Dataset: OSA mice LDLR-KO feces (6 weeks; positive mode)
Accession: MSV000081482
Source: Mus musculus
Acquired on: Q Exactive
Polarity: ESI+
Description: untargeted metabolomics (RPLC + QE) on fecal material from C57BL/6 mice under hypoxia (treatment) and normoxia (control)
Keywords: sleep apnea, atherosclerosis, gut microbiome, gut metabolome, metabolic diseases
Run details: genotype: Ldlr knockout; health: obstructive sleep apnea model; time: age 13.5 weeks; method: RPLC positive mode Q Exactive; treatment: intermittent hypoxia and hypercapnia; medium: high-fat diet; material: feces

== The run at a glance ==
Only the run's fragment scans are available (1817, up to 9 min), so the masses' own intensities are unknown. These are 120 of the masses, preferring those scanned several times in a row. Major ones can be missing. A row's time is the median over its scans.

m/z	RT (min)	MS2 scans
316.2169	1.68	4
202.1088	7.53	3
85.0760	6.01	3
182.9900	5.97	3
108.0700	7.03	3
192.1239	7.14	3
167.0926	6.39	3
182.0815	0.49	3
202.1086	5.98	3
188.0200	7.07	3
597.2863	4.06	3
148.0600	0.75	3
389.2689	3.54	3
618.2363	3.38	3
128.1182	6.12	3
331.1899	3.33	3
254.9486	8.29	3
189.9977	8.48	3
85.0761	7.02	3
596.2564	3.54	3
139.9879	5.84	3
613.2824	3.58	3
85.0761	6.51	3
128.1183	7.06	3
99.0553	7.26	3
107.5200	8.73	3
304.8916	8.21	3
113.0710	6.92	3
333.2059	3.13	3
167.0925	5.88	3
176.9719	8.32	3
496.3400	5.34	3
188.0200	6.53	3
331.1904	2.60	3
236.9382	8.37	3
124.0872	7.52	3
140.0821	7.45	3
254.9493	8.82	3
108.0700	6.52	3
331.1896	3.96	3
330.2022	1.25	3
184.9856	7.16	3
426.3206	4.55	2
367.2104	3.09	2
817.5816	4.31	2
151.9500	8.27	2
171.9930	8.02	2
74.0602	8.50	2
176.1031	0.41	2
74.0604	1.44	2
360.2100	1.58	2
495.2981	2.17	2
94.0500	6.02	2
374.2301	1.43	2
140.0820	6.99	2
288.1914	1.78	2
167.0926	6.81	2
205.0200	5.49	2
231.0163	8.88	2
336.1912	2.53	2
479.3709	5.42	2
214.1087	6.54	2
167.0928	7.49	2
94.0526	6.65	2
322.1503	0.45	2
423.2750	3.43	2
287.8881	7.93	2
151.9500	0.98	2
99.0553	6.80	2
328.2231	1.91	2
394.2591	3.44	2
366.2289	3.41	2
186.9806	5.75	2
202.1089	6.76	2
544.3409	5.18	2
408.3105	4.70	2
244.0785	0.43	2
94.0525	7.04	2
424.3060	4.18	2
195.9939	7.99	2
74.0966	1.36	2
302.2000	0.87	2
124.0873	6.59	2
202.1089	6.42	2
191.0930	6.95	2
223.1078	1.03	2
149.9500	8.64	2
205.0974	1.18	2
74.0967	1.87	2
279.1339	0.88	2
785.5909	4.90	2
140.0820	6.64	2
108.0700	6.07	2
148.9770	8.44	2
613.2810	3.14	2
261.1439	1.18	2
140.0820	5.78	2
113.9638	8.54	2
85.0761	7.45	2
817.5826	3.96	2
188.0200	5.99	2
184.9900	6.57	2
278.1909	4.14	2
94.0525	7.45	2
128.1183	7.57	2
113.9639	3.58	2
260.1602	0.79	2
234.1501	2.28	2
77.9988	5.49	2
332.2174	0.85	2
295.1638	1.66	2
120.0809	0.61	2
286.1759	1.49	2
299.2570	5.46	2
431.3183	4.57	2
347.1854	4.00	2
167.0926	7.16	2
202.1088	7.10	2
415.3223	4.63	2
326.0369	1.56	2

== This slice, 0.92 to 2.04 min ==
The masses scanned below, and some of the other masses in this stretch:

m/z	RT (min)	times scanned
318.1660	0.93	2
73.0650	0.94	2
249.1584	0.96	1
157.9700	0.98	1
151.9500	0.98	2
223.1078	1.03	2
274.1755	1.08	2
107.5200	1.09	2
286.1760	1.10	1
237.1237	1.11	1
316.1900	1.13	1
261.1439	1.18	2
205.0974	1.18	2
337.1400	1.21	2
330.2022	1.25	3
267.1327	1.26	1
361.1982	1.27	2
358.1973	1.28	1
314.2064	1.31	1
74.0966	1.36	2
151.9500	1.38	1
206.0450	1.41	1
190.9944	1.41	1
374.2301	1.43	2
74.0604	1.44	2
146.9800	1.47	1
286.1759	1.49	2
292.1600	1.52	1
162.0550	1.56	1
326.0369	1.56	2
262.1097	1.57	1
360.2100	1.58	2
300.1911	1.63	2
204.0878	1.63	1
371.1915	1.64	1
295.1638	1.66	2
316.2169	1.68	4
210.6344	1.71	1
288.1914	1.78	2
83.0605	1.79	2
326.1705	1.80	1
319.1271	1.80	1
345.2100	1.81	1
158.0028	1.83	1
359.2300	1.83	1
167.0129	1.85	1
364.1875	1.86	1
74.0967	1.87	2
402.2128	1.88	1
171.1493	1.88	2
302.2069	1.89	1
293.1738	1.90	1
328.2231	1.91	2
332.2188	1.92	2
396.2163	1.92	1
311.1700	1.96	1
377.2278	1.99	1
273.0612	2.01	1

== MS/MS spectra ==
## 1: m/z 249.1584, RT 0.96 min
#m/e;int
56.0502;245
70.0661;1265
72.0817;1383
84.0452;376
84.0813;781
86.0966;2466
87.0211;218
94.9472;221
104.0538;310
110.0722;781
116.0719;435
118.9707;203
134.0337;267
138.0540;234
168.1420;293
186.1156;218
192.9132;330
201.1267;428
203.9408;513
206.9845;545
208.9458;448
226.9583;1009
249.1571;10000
Fragments with one fitting formula: 86.0966 C5H12N+, 84.0813 C5H10N+, 84.0452 C4H6NO+, 72.0817 C4H10N+, 70.0661 C4H8N+, 56.0502 C3H6N+. Possible markers: 86.0966 (leucine or isoleucine immonium), 84.0813 (lysine or pipecolate immonium), 84.0452 (glutamate or glutamine fragment). Candidate ion formulas, none certain: C14H21N2O2+ 0.16.

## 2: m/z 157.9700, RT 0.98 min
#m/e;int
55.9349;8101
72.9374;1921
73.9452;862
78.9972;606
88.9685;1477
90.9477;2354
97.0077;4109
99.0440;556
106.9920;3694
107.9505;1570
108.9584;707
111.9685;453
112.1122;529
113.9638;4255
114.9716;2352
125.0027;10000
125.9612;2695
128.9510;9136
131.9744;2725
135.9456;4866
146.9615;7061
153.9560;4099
Reads as inorganic or metal-containing ion.

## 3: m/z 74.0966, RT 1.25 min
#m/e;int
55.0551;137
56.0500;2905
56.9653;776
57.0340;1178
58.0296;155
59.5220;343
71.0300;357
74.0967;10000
Best ion formula, uncertain: C4H12N+.

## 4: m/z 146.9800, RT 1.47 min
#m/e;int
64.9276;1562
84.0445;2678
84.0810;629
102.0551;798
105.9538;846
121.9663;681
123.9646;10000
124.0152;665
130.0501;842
Unknown.

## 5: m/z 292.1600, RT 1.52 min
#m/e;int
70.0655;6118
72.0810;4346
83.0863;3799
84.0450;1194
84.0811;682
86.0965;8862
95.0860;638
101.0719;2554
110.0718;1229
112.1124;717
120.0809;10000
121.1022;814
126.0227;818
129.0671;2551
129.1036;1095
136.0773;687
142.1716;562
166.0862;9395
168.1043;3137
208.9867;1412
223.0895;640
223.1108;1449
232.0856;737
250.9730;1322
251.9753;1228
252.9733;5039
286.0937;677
Fragments with one fitting formula: 121.1022 C9H13+, 112.1124 C7H14N+, 95.0860 C7H11+, 86.0965 C5H12N+, 84.0811 C5H10N+, 84.0450 C4H6NO+, 83.0863 C6H11+, 72.0810 C4H10N+, 70.0655 C4H8N+. Possible markers: 86.0965 (leucine or isoleucine immonium), 70.0655 (proline immonium).

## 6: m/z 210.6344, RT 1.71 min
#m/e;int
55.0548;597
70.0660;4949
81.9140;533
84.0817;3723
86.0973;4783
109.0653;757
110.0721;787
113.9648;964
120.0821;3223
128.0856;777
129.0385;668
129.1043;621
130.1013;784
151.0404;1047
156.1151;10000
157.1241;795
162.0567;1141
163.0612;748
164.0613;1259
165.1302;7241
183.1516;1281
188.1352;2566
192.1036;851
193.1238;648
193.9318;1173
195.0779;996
Unknown.

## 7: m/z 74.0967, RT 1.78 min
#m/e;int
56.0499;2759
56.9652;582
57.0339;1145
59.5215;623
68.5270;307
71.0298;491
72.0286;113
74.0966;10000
Best ion formula, uncertain: C4H12N+.

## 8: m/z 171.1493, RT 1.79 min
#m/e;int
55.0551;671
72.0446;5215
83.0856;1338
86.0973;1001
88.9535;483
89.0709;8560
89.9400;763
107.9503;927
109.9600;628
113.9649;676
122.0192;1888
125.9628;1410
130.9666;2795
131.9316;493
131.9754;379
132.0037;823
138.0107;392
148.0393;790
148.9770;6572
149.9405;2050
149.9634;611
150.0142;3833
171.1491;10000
[M+H]+ of C9H18N2O; a weak lead is 3-Cyclohexyl-1,1-dimethylurea, CN(C)C(=O)NC1CCCCC1 or something close to it.

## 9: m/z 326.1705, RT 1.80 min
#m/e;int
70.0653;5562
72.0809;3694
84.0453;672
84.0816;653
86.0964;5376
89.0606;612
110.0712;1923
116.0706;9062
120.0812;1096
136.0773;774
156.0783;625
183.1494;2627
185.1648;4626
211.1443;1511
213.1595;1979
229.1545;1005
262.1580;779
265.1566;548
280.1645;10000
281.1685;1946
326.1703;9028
Likely formula C15H23N3O5 ([M+H]+, ion C15H24N3O5+).
Peak formulas, by exact mass: 70.0653 = C4H8N+; 72.0809 = C4H10N+; 84.0453 = C4H6NO+; 84.0816 = C5H10N+; 86.0964 = C5H12N+; 89.0606 = C4H9O2+; 110.0712 = C5H8N3+; 116.0706 = C5H10NO2+; 120.0812 = C8H10N+; 183.1494 = C10H19N2O+ (C5H5NO4 lost); 185.1648 = C10H21N2O+ (C5H3NO4 lost); 211.1443 = C11H19N2O2+ (C4H5NO3 lost); 213.1595 = C11H21N2O2+ (C4H3NO3 lost); 229.1545 = C11H21N2O3+ (C4H3NO2 lost); 280.1645 = C14H22N3O3+ (CH2O2 lost); 326.1703 = C15H24N3O5+ precursor

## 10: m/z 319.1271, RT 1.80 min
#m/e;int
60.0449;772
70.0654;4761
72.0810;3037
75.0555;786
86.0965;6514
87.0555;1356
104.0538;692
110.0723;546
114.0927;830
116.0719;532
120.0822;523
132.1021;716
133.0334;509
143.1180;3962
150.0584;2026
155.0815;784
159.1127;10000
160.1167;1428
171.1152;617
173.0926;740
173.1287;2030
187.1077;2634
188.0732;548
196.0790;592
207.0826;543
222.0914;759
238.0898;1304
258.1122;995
Fragments with one fitting formula: 87.0555 C3H7N2O+, 86.0965 C5H12N+, 75.0555 C2H7N2O+, 72.0810 C4H10N+, 70.0654 C4H8N+, 60.0449 C2H6NO+. Possible markers: 86.0965 (leucine or isoleucine immonium), 70.0654 (proline immonium).

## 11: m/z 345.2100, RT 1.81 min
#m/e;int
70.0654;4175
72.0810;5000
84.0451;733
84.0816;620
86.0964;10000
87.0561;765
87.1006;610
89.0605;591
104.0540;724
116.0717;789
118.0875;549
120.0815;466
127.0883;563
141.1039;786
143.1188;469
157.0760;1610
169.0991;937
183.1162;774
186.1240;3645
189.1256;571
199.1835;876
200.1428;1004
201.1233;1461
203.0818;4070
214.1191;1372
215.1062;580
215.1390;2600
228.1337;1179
Fragments with one fitting formula: 157.0760 C10H9N2+, 89.0605 C4H9O2+, 87.0561 C3H7N2O+, 86.0964 C5H12N+, 84.0816 C5H10N+, 84.0451 C4H6NO+, 72.0810 C4H10N+, 70.0654 C4H8N+. Possible markers: 86.0964 (leucine or isoleucine immonium), 70.0654 (proline immonium).

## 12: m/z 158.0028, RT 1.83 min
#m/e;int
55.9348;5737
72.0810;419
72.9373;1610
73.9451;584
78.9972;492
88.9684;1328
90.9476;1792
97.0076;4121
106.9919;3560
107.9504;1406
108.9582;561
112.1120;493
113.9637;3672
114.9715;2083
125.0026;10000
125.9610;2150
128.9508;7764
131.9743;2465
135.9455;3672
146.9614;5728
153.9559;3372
Reads as inorganic or metal-containing ion.

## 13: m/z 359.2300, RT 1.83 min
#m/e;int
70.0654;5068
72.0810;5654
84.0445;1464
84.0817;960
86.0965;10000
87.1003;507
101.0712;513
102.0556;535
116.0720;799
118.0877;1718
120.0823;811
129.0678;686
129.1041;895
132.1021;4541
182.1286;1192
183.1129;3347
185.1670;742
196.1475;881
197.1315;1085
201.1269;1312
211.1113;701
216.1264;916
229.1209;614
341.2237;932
[M+H]+ of C16H30N4O5; a weak lead is Gln-Val-Leu, CC(C)CC(NC(=O)C(NC(=O)C(N)CCC(N)=O)C(C)C)C(=O)O or something close to it.
Candidates for C16H30N4O5 [M+H]+, with the chance of each: Gln-Val-Leu, CC(C)CC(NC(=O)C(NC(=O)C(N)CCC(N)=O)C(C)C)C(=O)O, p=17%; Gln-Val-Ile, CCC(C)C(NC(=O)C(NC(=O)C(N)CCC(N)=O)C(C)C)C(=O)O, p=10%; Gln-Leu-Val, CC(C)CC(NC(=O)C(N)CCC(N)=O)C(=O)NC(C(=O)O)C(C)C, p=5%; none of these, p=68%
Peak formulas, by exact mass: 70.0654 = C4H8N+; 72.0810 = C4H10N+; 84.0445 = C4H6NO+; 84.0817 = C5H10N+; 86.0965 = C5H12N+; 101.0712 = C4H9N2O+; 102.0556 = C4H8NO2+; 132.1021 = C6H14NO2+; 182.1286 = C9H16N3O+ (C7H15NO4 lost); 183.1129 = C9H15N2O2+ (C7H16N2O3 lost); 201.1269 = C14H17O+

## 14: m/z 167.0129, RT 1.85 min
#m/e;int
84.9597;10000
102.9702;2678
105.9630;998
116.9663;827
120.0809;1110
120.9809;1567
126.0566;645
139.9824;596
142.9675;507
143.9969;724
Reads as inorganic or metal-containing ion.

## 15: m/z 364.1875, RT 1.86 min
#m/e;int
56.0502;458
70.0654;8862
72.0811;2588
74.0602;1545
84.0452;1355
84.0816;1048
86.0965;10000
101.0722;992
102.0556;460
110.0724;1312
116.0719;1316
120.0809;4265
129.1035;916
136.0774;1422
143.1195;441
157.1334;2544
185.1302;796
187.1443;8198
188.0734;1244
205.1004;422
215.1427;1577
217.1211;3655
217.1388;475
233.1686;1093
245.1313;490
Best ion formula, uncertain: C15H30N3O5S+.
Peak formulas, by exact mass: 56.0502 = C3H6N+; 70.0654 = C4H8N+; 72.0811 = C4H10N+; 74.0602 = C3H8NO+; 84.0452 = C4H6NO+; 84.0816 = C5H10N+; 86.0965 = C5H12N+; 102.0556 = C4H8NO2+; 120.0809 = C8H10N+; 157.1334 = C8H17N2O+; 187.1443 = C9H19N2O2+ (C6H11NO3S lost); 188.0734 = C8H14NO2S+ (C7H16N2O3 lost); 205.1004 = C8H17N2O2S+ (C7H13NO3 lost); 215.1427 = C13H17N3+•; 233.1686 = C11H25N2OS+ (C4H5NO4 lost); 245.1313 = C11H21N2O2S+ (C4H9NO3 lost)

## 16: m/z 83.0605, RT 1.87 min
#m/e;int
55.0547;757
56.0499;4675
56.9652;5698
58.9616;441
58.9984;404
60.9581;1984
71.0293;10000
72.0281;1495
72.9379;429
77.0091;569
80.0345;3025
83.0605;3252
Best ion formula, uncertain: C4H7N2+. This spectrum alone may not be enough to confirm it. Much of the strong signal is not assigned to this ion.

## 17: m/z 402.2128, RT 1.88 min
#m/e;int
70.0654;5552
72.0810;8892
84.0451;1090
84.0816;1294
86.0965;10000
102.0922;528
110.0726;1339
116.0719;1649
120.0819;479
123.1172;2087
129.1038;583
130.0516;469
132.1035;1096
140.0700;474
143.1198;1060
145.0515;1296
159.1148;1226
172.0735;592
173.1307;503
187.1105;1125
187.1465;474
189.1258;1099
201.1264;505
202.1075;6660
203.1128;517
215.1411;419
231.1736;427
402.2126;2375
Fragments with one fitting formula: 123.1172 C9H15+, 102.0922 C5H12NO+, 86.0965 C5H12N+, 84.0816 C5H10N+, 84.0451 C4H6NO+, 72.0810 C4H10N+, 70.0654 C4H8N+. Possible markers: 86.0965 (leucine or isoleucine immonium), 70.0654 (proline immonium).

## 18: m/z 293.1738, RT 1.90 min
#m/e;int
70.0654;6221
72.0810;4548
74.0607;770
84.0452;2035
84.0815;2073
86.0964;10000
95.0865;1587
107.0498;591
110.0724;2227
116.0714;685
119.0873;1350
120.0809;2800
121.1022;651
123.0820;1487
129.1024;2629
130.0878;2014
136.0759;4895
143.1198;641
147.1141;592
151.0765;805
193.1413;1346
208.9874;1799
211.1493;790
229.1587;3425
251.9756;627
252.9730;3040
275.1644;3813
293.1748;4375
Losses from the precursor: H2O to 275.1644, CH2O2 + H2O to 229.1587. Fragments with one fitting formula: 121.1022 C9H13+, 120.0809 C8H10N+, 116.0714 C5H10NO2+, 107.0498 C7H7O+, 95.0865 C7H11+, 86.0964 C5H12N+, 84.0815 C5H10N+, 84.0452 C4H6NO+, 74.0607 C3H8NO+, 72.0810 C4H10N+, 70.0654 C4H8N+. Possible markers: 120.0809 (phenylalanine immonium), 86.0964 (leucine or isoleucine immonium), 84.0815 (lysine or pipecolate immonium).

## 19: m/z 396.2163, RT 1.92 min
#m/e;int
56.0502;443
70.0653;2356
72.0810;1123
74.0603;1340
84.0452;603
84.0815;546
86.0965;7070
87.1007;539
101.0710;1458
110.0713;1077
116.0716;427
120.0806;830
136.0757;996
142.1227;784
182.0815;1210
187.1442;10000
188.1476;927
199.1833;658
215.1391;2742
Likely formula C19H29N3O6 ([M+H]+, ion C19H30N3O6+).
Candidates for C19H29N3O6 [M+H]+, with the chance of each: Leu-Thr-Tyr, CC(C)CC(N)C(=O)NC(C(=O)NC(Cc1ccc(O)cc1)C(=O)O)C(C)O, p=5%; Thr-Ile-Tyr, CCC(C)C(NC(=O)C(N)C(C)O)C(=O)NC(Cc1ccc(O)cc1)C(=O)O, p=3%; Ile-Thr-Tyr, CCC(C)C(N)C(=O)NC(C(=O)NC(Cc1ccc(O)cc1)C(=O)O)C(C)O, p=3%; none of these, p=89%
Peak formulas, by exact mass: 56.0502 = C3H6N+; 70.0653 = C4H8N+; 72.0810 = C4H10N+; 74.0603 = C3H8NO+; 84.0452 = C4H6NO+; 84.0815 = C5H10N+; 86.0965 = C5H12N+; 101.0710 = C4H9N2O+; 110.0713 = C5H8N3+; 116.0716 = C5H10NO2+; 120.0806 = C8H10N+; 136.0757 = C8H10NO+; 142.1227 = C8H16NO+; 182.0815 = C9H12NO3+; 187.1442 = C9H19N2O2+; 215.1391 = C10H19N2O3+ (C9H11NO3 lost)

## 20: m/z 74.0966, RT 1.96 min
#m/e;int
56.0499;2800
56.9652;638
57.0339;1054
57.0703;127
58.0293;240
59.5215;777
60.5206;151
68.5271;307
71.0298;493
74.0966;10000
Best ion formula, uncertain: C4H12N+.

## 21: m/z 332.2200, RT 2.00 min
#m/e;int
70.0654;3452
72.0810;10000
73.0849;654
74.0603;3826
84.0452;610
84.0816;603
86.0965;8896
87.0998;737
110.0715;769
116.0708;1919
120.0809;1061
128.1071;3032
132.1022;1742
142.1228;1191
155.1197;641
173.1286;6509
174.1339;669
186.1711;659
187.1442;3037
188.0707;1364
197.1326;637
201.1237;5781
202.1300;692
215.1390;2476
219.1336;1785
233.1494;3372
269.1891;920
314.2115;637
Likely formula C15H29N3O5 ([M+H]+, ion C15H30N3O5+). Likely class: Polypeptides.
Candidates for C15H29N3O5 [M+H]+, with the chance of each: Leu-Thr-Val, CC(C)CC(N)C(=O)NC(C(=O)NC(C(=O)O)C(C)C)C(C)O, p=7%; Val-Thr-Leu, CC(C)CC(NC(=O)C(NC(=O)C(N)C(C)C)C(C)O)C(=O)O, p=7%; none of these, p=86%
Peak formulas, by exact mass: 70.0654 = C4H8N+; 72.0810 = C4H10N+; 74.0603 = C3H8NO+; 84.0452 = C4H6NO+; 84.0816 = C5H10N+; 86.0965 = C5H12N+; 110.0715 = C5H8N3+; 116.0708 = C5H10NO2+; 120.0809 = C8H10N+; 128.1071 = C7H14NO+; 132.1022 = C6H14NO2+; 142.1228 = C8H16NO+ (C7H14N2O4 lost); 173.1286 = C8H17N2O2+ (C7H13NO3 lost); 187.1442 = C9H19N2O2+ (C6H11NO3 lost); 201.1237 = C9H17N2O3+ (C6H13NO2 lost); 215.1390 = C10H19N2O3+ (C5H11NO2 lost); 219.1336 = C9H19N2O4+ (C6H11NO lost); 233.1494 = C10H21N2O4+ (C5H9NO lost)

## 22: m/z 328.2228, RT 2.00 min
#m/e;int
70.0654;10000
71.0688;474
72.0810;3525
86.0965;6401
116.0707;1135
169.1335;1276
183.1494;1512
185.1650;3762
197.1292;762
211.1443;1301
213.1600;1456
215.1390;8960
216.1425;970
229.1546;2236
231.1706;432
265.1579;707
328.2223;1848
Likely formula C16H29N3O4 ([M+H]+, ion C16H30N3O4+).
Candidates for C16H29N3O4 [M+H]+, with the chance of each: Ile-Pro-Val, CCC(C)C(N)C(=O)N1CCCC1C(=O)NC(C(=O)O)C(C)C, p=28%; Leu-Pro-Val, CC(C)CC(N)C(=O)N1CCCC1C(=O)NC(C(=O)O)C(C)C, p=10%; CCC(C)C(NC(=O)C1CCCN1C(=O)C(N)C(C)C)C(=O)O, p=3%; none of these, p=59%
Peak formulas, by exact mass: 70.0654 = C4H8N+; 72.0810 = C4H10N+; 86.0965 = C5H12N+; 116.0707 = C5H10NO2+; 169.1335 = C9H17N2O+ (C7H13NO3 lost); 183.1494 = C10H19N2O+ (C6H11NO3 lost); 185.1650 = C10H21N2O+ (C6H9NO3 lost); 197.1292 = C10H17N2O2+ (C6H13NO2 lost); 211.1443 = C11H19N2O2+ (C5H11NO2 lost); 213.1600 = C11H21N2O2+ (C5H9NO2 lost); 215.1390 = C10H19N2O3+ (C6H11NO lost); 229.1546 = C11H21N2O3+ (C5H9NO lost); 231.1706 = C11H23N2O3+ (C5H7NO lost); 328.2223 = C16H30N3O4+ precursor

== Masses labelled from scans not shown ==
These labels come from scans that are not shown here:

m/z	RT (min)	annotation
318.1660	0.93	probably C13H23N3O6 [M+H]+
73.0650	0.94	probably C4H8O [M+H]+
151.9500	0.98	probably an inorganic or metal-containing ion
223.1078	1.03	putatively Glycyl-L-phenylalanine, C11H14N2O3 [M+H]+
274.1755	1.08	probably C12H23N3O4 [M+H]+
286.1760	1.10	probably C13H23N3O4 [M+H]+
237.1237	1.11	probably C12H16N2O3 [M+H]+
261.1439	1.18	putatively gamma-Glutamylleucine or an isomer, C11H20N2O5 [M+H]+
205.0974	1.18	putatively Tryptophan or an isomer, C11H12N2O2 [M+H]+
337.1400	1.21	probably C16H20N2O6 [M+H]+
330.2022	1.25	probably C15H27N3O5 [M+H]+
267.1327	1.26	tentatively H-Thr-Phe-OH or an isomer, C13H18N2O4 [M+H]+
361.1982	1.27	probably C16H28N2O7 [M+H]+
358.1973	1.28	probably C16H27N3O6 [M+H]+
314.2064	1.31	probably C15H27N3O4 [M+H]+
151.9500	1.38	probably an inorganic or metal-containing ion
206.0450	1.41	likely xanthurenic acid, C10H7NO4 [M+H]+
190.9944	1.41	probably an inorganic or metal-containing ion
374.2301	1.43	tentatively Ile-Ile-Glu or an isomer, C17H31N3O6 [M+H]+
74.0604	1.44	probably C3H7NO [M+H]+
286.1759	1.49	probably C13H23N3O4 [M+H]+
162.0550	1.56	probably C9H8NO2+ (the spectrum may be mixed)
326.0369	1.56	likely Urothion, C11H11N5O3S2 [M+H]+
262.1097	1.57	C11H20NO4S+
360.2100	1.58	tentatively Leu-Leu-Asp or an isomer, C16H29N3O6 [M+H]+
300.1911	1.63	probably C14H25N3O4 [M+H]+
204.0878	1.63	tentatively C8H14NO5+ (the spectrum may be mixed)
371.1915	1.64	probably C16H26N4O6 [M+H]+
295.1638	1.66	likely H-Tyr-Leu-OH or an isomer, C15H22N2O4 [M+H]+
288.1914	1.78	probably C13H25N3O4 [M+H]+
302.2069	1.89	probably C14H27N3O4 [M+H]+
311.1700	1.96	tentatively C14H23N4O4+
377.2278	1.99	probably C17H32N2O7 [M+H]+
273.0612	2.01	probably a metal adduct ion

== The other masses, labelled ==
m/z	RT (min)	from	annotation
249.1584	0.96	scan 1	unlabelled
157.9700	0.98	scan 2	probably an inorganic or metal-containing ion
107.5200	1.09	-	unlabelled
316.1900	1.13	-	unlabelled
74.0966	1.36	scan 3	tentatively C4H12N+
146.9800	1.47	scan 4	unlabelled
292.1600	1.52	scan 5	unlabelled
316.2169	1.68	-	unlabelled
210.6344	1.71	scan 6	unlabelled
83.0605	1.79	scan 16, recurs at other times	tentatively C4H7N2+ (the spectrum may be mixed) (perhaps background, or a peak's tail)
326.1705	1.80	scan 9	probably C15H23N3O5 [M+H]+
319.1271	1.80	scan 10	unlabelled
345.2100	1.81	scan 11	unlabelled
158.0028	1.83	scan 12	probably an inorganic or metal-containing ion
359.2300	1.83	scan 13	tentatively Gln-Val-Leu or an isomer, C16H30N4O5 [M+H]+
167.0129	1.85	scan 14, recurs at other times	probably an inorganic or metal-containing ion (perhaps background, or a peak's tail)
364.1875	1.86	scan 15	tentatively C15H30N3O5S+
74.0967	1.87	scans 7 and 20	tentatively C4H12N+
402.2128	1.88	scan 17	unlabelled
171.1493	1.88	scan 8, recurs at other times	tentatively 3-Cyclohexyl-1,1-dimethylurea or an isomer, C9H18N2O [M+H]+ (perhaps background, or a peak's tail)
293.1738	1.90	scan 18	unlabelled
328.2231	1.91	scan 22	probably C16H29N3O4 [M+H]+
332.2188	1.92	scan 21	probably C15H29N3O5 [M+H]+
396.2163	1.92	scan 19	probably C19H29N3O6 [M+H]+